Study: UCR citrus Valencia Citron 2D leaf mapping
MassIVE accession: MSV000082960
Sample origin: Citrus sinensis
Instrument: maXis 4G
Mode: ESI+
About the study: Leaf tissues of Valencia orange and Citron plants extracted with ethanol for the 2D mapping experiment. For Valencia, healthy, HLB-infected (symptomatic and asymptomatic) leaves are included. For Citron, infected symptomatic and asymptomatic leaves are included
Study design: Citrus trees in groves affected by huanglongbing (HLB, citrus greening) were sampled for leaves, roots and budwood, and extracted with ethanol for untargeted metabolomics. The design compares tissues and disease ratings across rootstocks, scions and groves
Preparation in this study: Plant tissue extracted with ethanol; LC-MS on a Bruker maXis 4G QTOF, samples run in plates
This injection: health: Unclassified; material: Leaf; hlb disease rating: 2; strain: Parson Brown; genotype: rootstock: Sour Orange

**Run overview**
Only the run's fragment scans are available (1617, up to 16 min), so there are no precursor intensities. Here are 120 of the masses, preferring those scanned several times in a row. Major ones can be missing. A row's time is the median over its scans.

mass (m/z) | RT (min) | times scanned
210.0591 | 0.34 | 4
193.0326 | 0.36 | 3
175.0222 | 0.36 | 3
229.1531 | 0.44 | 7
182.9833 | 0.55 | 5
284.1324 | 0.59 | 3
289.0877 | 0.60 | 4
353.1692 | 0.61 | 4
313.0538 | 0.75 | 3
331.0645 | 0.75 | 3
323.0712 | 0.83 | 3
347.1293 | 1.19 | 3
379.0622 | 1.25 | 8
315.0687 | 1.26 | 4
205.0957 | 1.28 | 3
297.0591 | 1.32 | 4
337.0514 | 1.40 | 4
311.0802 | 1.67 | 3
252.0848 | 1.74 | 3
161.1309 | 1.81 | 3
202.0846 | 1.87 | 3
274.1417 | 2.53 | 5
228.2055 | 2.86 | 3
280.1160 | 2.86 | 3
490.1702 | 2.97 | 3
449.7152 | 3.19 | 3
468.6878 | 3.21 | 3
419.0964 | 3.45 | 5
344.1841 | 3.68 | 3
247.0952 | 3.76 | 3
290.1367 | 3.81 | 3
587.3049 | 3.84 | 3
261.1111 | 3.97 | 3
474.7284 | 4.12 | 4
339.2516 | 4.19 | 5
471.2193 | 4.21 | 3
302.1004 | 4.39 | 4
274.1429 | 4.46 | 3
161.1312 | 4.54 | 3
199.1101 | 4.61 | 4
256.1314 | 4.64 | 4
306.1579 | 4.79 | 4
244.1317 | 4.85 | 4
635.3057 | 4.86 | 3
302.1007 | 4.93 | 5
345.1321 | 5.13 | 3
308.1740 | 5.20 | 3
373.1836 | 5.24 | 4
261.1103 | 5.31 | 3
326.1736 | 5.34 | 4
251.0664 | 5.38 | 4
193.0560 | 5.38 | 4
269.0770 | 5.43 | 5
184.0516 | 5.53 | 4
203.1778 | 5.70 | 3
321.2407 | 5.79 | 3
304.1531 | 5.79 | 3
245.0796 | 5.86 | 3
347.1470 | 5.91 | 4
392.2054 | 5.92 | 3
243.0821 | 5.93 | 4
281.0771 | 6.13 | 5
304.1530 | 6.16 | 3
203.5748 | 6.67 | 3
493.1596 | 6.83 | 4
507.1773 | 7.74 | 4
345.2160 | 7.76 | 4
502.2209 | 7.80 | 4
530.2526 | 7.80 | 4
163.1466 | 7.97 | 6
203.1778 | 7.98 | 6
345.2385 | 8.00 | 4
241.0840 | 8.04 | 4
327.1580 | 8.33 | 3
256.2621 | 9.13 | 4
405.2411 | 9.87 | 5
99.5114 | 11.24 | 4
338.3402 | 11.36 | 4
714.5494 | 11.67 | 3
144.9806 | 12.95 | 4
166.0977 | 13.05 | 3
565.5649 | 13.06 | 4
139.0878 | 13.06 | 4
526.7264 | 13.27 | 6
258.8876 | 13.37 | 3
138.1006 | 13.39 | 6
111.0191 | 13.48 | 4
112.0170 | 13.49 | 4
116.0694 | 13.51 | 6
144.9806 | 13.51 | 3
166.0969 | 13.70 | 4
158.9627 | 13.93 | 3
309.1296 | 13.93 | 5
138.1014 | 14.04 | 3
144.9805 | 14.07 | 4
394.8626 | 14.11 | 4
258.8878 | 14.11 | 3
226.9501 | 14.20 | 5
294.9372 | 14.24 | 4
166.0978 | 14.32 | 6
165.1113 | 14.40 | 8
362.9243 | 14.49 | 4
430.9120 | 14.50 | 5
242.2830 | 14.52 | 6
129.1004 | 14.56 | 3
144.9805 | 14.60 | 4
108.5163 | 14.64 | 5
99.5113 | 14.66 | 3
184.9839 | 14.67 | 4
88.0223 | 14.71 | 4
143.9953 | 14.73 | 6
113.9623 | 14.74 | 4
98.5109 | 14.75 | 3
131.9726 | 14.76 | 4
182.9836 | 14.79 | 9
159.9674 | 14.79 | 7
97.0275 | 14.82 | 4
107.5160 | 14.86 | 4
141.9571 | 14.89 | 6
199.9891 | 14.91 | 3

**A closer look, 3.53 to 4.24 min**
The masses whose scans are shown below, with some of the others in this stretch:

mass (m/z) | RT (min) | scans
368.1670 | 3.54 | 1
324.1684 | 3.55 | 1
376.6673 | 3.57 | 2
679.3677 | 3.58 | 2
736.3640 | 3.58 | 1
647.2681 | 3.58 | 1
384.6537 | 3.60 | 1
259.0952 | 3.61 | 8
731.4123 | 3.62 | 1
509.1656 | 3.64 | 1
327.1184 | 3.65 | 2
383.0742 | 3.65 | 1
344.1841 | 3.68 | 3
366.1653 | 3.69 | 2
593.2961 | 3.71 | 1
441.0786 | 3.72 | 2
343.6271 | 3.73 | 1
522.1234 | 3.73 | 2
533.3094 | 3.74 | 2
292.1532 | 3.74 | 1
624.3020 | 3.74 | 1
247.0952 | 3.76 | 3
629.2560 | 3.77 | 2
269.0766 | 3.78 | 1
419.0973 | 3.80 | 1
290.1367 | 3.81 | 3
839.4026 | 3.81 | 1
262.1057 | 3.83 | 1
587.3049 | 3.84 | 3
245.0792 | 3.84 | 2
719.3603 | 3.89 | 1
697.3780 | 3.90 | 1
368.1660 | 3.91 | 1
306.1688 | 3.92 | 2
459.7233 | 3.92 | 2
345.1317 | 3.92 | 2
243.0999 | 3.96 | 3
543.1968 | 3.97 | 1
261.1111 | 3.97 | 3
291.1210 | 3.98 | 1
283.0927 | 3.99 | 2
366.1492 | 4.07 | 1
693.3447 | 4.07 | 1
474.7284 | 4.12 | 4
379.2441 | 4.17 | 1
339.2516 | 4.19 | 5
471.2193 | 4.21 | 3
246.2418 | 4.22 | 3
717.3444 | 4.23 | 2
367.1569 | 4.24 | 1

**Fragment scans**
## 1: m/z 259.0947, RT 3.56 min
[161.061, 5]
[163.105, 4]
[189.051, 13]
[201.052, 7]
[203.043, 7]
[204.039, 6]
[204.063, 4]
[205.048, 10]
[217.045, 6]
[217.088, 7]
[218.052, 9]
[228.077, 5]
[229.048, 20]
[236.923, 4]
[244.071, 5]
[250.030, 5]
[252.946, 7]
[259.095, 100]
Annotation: Ion formula C15H15O4+; adduct and structure open. A better scan would help confirm this.

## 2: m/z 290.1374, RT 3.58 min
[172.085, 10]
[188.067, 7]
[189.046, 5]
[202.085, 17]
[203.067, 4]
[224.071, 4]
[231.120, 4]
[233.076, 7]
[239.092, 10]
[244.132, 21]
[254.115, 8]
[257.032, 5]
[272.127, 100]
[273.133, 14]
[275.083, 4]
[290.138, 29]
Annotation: C16H20NO4+; most likely C16H19NO4 as [M+H]+. No structure assigned. A better scan would help confirm this. Estimated probability 0.77.
Fragment ions:
  m/z 202.085 C12H12NO2+ (loss of C4H8O2)
  m/z 224.071 C14H10NO2+
  m/z 244.132 C15H18NO2+ (loss of CH2O2)
  m/z 272.127 C16H18NO3+ (loss of H2O)
  m/z 290.138 precursor

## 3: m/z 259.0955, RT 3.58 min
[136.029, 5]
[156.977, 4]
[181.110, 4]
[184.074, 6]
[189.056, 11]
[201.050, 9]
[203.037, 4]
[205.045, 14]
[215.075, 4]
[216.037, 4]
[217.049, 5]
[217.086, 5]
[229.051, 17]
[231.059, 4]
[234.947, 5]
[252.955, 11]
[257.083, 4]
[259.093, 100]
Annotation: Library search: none. No confident formula. Precursor loses C2H2O to 217.086, C3H6 to 217.049.

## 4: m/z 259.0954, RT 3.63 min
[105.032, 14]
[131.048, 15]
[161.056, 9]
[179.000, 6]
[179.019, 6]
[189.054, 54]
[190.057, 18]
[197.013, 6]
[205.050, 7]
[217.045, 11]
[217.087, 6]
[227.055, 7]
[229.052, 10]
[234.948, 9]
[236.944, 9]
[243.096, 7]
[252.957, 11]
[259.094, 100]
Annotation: Best ion formula, uncertain: C15H15O4+.

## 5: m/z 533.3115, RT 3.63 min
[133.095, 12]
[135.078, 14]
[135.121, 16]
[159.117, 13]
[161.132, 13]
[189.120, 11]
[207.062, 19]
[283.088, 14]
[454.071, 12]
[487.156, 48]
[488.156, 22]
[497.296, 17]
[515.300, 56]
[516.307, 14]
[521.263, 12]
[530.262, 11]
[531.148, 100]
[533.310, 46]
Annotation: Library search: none. No confident formula. Precursor loses H2O to 515.300. By mass alone: 159.117 C12H15+.

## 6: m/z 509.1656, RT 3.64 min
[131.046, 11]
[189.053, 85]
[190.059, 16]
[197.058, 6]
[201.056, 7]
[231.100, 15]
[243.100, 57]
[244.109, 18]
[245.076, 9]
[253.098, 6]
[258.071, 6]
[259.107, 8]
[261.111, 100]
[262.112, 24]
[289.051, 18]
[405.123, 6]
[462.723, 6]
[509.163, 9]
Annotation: Best ion formula, uncertain: C24H29O12+. Estimated probability 0.59.
Fragment ions:
  m/z 189.053 C11H9O3+
  m/z 197.058 C13H9O2+
  m/z 231.100 C14H15O3+
  m/z 243.100 C15H15O3+
  m/z 261.111 C15H17O4+
  m/z 509.163 precursor

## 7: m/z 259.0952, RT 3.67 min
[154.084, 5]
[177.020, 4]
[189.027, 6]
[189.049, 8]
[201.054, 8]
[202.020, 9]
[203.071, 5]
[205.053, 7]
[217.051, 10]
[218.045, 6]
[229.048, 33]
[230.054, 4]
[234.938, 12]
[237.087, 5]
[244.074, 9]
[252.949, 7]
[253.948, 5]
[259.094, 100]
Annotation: Best ion formula, uncertain: C15H15O4+.

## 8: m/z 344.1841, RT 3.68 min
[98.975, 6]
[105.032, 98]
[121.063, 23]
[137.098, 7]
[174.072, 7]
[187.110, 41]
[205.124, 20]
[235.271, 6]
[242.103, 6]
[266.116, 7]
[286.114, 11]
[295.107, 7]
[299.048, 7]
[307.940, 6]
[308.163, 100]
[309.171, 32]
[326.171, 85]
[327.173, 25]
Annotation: Ion formula C20H26NO4+; adduct and structure open. A better scan would help confirm this. Estimated probability 0.93.
Fragment ions:
  m/z 105.032 C7H5O+
  m/z 187.110 C13H15O+
  m/z 266.116 C17H16NO2+
  m/z 308.163 C20H22NO2+ (loss of 2 H2O)

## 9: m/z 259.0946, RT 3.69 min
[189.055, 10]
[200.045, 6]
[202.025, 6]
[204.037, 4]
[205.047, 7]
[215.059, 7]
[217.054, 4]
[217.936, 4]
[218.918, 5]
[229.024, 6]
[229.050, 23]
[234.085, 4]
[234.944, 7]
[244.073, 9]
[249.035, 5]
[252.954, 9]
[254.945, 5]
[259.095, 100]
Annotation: Ion formula C15H15O4+; adduct and structure open. A better scan would help confirm this.

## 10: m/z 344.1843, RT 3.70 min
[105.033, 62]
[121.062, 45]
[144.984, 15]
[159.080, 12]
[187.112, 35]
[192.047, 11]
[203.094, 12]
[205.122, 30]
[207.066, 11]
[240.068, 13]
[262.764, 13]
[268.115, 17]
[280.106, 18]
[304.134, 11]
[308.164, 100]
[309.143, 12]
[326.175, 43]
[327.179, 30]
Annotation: Best ion formula, uncertain: C20H26NO4+. Estimated probability 0.71.
Fragment ions:
  m/z 105.033 C7H5O+
  m/z 159.080 C11H11O+
  m/z 187.112 C13H15O+
  m/z 205.122 C13H17O2+
  m/z 207.066 C11H11O4+
  m/z 308.164 C20H22NO2+ (loss of 2 H2O)
  m/z 326.175 C20H24NO3+ (loss of H2O)

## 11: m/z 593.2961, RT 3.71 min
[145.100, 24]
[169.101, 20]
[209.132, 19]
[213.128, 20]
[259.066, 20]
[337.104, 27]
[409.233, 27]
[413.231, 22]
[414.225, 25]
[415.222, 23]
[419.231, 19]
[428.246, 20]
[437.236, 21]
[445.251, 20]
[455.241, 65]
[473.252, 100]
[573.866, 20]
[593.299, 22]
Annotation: Best ion formula, uncertain: C31H45O11+. Estimated probability 0.59.
Fragment ions:
  m/z 145.100 C11H13+
  m/z 169.101 C13H13+
  m/z 209.132 C16H17+
  m/z 213.128 C15H17O+
  m/z 259.066 C7H15O10+
  m/z 409.233 C26H33O4+
  m/z 413.231 C25H33O5+
  m/z 419.231 C20H35O9+
  m/z 437.236 C20H37O10+
  m/z 455.241 C27H35O6+
  m/z 473.252 C27H37O7+
  m/z 593.299 precursor

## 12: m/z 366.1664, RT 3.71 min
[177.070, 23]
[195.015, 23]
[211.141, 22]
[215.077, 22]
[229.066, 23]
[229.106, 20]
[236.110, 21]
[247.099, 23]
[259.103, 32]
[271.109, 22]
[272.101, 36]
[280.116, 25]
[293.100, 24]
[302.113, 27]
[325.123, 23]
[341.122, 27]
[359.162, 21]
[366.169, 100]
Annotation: Best ion formula, uncertain: C20H25NNaO4+. This ion alone may not settle the call.

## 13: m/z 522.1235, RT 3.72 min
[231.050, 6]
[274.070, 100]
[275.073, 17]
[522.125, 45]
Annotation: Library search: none. Ranked ion formulas (unconfirmed): C23H24NO13+ 0.61. Under C23H24NO13+: peaks explained: 274.070 C14H12NO5+, 231.050 C9H11O7+.

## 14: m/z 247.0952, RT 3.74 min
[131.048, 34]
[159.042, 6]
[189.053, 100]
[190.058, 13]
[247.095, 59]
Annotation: Tentatively 7-methoxy-8-(3-oxobutyl)chromen-2-one, COc1ccc2ccc(=O)oc2c1CCC(C)=O or a related isomer (C14H14O4, [M+H]+). Estimated probability 0.51.
Ranked candidates for C14H14O4 [M+H]+:
  7-methoxy-8-(3-oxobutyl)chromen-2-one, COc1ccc2ccc(=O)oc2c1CCC(C)=O, p=0.42
  other, p=0.58
Fragment ions:
  m/z 131.048 C9H7O+
  m/z 189.053 C11H9O3+ (loss of C3H6O)
  m/z 247.095 precursor

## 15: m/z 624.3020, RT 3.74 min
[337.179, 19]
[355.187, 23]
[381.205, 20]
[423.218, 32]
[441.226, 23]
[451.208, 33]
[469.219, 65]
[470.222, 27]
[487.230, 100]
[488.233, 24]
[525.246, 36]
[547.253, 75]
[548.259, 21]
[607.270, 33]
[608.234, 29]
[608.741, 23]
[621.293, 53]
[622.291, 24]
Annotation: Ion formula C31H46NO12+; adduct and structure open. Estimated probability 0.99.
Fragment ions:
  m/z 337.179 C22H25O3+
  m/z 355.187 C22H27O4+
  m/z 381.205 C24H29O4+
  m/z 441.226 C26H33O6+
  m/z 487.230 C27H35O8+
  m/z 525.246 C30H37O8+
  m/z 547.253 C29H39O10+ (loss of C2H7NO2)
  m/z 607.270 C31H43O12+ (loss of NH3)

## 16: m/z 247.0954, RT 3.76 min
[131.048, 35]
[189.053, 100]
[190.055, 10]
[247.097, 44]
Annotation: Tentatively 7-methoxy-8-(3-oxobutyl)chromen-2-one, COc1ccc2ccc(=O)oc2c1CCC(C)=O or a related isomer (C14H14O4, [M+H]+). Estimated probability 0.51. Likely class: Coumarins and derivatives.
Ranked candidates for C14H14O4 [M+H]+:
  7-methoxy-8-(3-oxobutyl)chromen-2-one, COc1ccc2ccc(=O)oc2c1CCC(C)=O, p=0.42
  other, p=0.58
Fragment ions:
  m/z 131.048 C9H7O+
  m/z 189.053 C11H9O3+ (loss of C3H6O)
  m/z 247.097 precursor

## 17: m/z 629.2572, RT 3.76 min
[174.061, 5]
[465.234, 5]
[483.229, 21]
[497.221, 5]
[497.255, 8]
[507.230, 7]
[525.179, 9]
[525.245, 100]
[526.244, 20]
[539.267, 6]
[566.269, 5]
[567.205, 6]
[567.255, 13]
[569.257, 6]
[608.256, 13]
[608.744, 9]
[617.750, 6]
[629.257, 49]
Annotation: Best ion formula, uncertain: C31H42NaO12+. Estimated probability 0.83.
Fragment ions:
  m/z 567.255 C30H40NaO9+ (loss of CH2O3)
  m/z 629.257 precursor

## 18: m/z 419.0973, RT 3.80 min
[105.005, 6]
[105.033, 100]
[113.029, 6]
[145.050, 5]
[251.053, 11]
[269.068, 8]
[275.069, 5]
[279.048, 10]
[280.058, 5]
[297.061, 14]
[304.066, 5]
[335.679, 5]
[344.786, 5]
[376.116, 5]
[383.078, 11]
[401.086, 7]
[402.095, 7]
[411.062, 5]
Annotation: Best ion formula, uncertain: C20H19O10+. Estimated probability 0.77.
Fragment ions:
  m/z 105.033 C7H5O+
  m/z 145.050 C6H9O4+
  m/z 251.053 C12H11O6+
  m/z 275.069 C18H11O3+
  m/z 279.048 C13H11O7+
  m/z 297.061 C13H13O8+
  m/z 383.078 C20H15O8+ (loss of 2 H2O)
  m/z 401.086 C20H17O9+ (loss of H2O)

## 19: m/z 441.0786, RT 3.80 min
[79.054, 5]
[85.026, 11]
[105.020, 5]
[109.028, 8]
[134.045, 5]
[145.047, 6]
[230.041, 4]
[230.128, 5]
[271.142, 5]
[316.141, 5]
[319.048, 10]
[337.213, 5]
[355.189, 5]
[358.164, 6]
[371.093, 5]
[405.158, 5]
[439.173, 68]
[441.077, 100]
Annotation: Ion formula C20H18NaO10+; adduct and structure open. This ion alone may not settle the call.

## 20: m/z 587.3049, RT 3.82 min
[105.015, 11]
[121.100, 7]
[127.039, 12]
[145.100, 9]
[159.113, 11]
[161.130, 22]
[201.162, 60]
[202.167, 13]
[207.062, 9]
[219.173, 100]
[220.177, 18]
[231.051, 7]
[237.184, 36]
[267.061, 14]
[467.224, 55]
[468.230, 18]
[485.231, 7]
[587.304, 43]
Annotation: Best ion formula, uncertain: C29H47O12+. A better scan would help confirm this. Estimated probability 0.69.
Fragment ions:
  m/z 121.100 C9H13+
  m/z 127.039 C6H7O3+
  m/z 145.100 C11H13+
  m/z 219.173 C15H23O+
  m/z 231.051 C9H11O7+
  m/z 237.184 C15H25O2+
  m/z 467.224 C24H35O9+
  m/z 587.304 precursor

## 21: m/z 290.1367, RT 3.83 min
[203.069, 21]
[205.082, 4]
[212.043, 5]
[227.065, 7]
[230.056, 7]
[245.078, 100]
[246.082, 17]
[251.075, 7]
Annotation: Best ion formula, uncertain: C16H20NO4+. A better scan would help confirm this. Estimated probability 0.80.
Fragment ions:
  m/z 203.069 C12H11O3+ (loss of C4H9NO)
  m/z 245.078 C14H13O4+ (loss of C2H7N)

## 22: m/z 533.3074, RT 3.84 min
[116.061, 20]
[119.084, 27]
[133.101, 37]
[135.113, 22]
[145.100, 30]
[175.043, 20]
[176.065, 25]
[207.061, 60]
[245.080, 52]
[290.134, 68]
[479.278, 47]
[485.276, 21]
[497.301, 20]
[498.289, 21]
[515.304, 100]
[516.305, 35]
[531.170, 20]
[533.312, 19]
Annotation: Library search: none. No confident formula. Precursor loses 3 H2O to 479.278.

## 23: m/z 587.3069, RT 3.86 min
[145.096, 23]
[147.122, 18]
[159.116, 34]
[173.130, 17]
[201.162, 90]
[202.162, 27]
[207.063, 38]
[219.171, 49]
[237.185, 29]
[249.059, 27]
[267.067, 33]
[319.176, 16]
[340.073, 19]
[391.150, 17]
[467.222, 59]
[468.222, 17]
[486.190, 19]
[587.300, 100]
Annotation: Best ion formula, uncertain: C29H47O12+. A better scan would help confirm this. Some main peaks are unassigned, so the spectrum may be mixed.

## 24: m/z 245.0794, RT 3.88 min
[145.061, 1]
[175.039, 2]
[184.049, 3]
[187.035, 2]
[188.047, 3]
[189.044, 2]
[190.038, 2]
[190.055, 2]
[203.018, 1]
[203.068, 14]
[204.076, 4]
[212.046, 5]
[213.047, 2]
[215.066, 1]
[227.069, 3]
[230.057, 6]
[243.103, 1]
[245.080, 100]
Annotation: Ion formula C14H13O4+; adduct and structure open. A better scan would help confirm this.

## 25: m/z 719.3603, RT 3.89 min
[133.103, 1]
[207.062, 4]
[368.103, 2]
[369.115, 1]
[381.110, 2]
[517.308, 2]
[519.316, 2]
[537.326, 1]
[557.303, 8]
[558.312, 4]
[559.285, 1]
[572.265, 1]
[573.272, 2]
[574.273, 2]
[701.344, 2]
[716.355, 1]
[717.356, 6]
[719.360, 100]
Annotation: Best ion formula, uncertain: C36H56NaO13+. Estimated probability 0.83.
Fragment ions:
  m/z 207.062 C9H12NaO4+
  m/z 557.303 C30H46NaO8+
  m/z 701.344 C36H54NaO12+ (loss of H2O)
  m/z 719.360 precursor

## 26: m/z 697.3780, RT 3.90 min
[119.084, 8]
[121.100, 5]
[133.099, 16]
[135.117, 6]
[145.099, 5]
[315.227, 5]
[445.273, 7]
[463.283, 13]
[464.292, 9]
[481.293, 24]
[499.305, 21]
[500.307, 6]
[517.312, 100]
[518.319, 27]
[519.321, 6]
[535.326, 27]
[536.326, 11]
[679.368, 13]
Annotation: C36H57O13+; most likely C36H56O13 as [M+H]+. No structure assigned. A better scan would help confirm this. Estimated probability 0.85.
Fragment ions:
  m/z 121.100 C9H13+
  m/z 135.117 C10H15+
  m/z 499.305 C30H43O6+
  m/z 517.312 C30H45O7+
  m/z 535.326 C30H47O8+
  m/z 679.368 C36H55O12+ (loss of H2O)

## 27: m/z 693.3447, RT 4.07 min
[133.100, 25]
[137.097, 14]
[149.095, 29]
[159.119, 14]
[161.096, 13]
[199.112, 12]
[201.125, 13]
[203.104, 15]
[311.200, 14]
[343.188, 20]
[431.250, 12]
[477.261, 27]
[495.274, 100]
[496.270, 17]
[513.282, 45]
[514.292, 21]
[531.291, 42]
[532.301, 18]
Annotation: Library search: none. No confident formula. Precursor loses C6H10O5 to 531.291, C6H12O6 to 513.282.

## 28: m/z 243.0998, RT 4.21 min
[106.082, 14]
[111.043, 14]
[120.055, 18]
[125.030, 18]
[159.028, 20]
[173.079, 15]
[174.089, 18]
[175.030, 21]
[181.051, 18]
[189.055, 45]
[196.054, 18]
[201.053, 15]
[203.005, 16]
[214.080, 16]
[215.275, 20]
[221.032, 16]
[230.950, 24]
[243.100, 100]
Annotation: Ion formula C15H15O3+; adduct and structure open. A better scan would help confirm this.

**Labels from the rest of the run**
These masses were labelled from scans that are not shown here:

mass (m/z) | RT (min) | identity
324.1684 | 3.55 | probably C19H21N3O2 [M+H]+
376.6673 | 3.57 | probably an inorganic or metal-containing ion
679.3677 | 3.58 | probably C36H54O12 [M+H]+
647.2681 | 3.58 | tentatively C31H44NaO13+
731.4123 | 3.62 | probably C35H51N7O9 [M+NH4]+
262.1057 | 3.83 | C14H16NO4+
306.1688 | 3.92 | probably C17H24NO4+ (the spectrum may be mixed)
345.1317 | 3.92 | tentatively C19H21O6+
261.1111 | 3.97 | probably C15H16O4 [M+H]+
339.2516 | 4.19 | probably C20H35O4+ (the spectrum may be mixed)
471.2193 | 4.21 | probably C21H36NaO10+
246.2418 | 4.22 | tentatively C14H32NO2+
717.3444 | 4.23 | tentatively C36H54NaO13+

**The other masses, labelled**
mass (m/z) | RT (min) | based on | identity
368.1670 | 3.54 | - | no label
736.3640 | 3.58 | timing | probably [M+Na]+ of the molecule that gives 731.4123 (C35H51N7O9)
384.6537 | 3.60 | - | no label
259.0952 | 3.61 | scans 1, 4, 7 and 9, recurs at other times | probably C15H15O4+ (perhaps background, or a peak's tail)
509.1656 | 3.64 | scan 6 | tentatively C24H29O12+
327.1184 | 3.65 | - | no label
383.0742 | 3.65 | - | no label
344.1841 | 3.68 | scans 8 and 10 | probably C20H26NO4+
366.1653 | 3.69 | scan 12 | tentatively C20H25NNaO4+
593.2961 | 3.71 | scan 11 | tentatively C31H45O11+
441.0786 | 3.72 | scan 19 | probably C20H18NaO10+
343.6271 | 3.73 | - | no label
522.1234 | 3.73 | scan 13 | no label
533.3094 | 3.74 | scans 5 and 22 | no label
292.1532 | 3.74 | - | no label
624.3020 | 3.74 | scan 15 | C31H46NO12+
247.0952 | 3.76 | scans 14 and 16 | tentatively 7-methoxy-8-(3-oxobutyl)chromen-2-one or an isomer, C14H14O4 [M+H]+
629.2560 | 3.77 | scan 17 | tentatively C31H42NaO12+
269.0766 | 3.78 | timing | probably [M+Na]+ of the molecule that gives 247.0952 (tentatively 7-methoxy-8-(3-oxobutyl)chromen-2-one or an isomer)
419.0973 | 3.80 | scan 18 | tentatively C20H19O10+
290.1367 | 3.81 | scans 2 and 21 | probably C16H19NO4 [M+H]+
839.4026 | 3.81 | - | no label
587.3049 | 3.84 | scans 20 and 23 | tentatively C29H47O12+
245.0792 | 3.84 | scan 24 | probably C14H13O4+
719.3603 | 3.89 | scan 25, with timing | probably [M+Na]+ of the molecule that gives 697.3780 (C36H56O13)
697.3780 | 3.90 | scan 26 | probably C36H56O13 [M+H]+
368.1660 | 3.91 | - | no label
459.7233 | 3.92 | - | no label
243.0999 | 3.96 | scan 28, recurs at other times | probably C15H15O3+ (perhaps background, or a peak's tail)
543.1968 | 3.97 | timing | probably [2M+Na]+ of the molecule that gives 261.1111 (C15H16O4)
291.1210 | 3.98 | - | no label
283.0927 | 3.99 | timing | probably [M+Na]+ of the molecule that gives 261.1111 (C15H16O4)
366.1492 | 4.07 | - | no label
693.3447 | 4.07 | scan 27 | no label
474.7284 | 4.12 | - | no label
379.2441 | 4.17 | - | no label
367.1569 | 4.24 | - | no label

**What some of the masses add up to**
- At 3.62 min, 2 masses probably come from one molecule, C35H51N7O9: 731.4123 [M+NH4]+ and 736.3640 [M+Na]+.
- At 3.76 min, 2 masses probably come from one molecule, tentatively 7-methoxy-8-(3-oxobutyl)chromen-2-one or an isomer (C14H14O4): 247.0952 [M+H]+ and 269.0766 [M+Na]+.
- At 3.90 min, 2 masses probably come from one molecule, C36H56O13: 697.3780 [M+H]+ and 719.3603 [M+Na]+.
- At 3.97 min, 3 masses probably come from one molecule, C15H16O4: 261.1111 [M+H]+, 283.0927 [M+Na]+ and 543.1968 [2M+Na]+.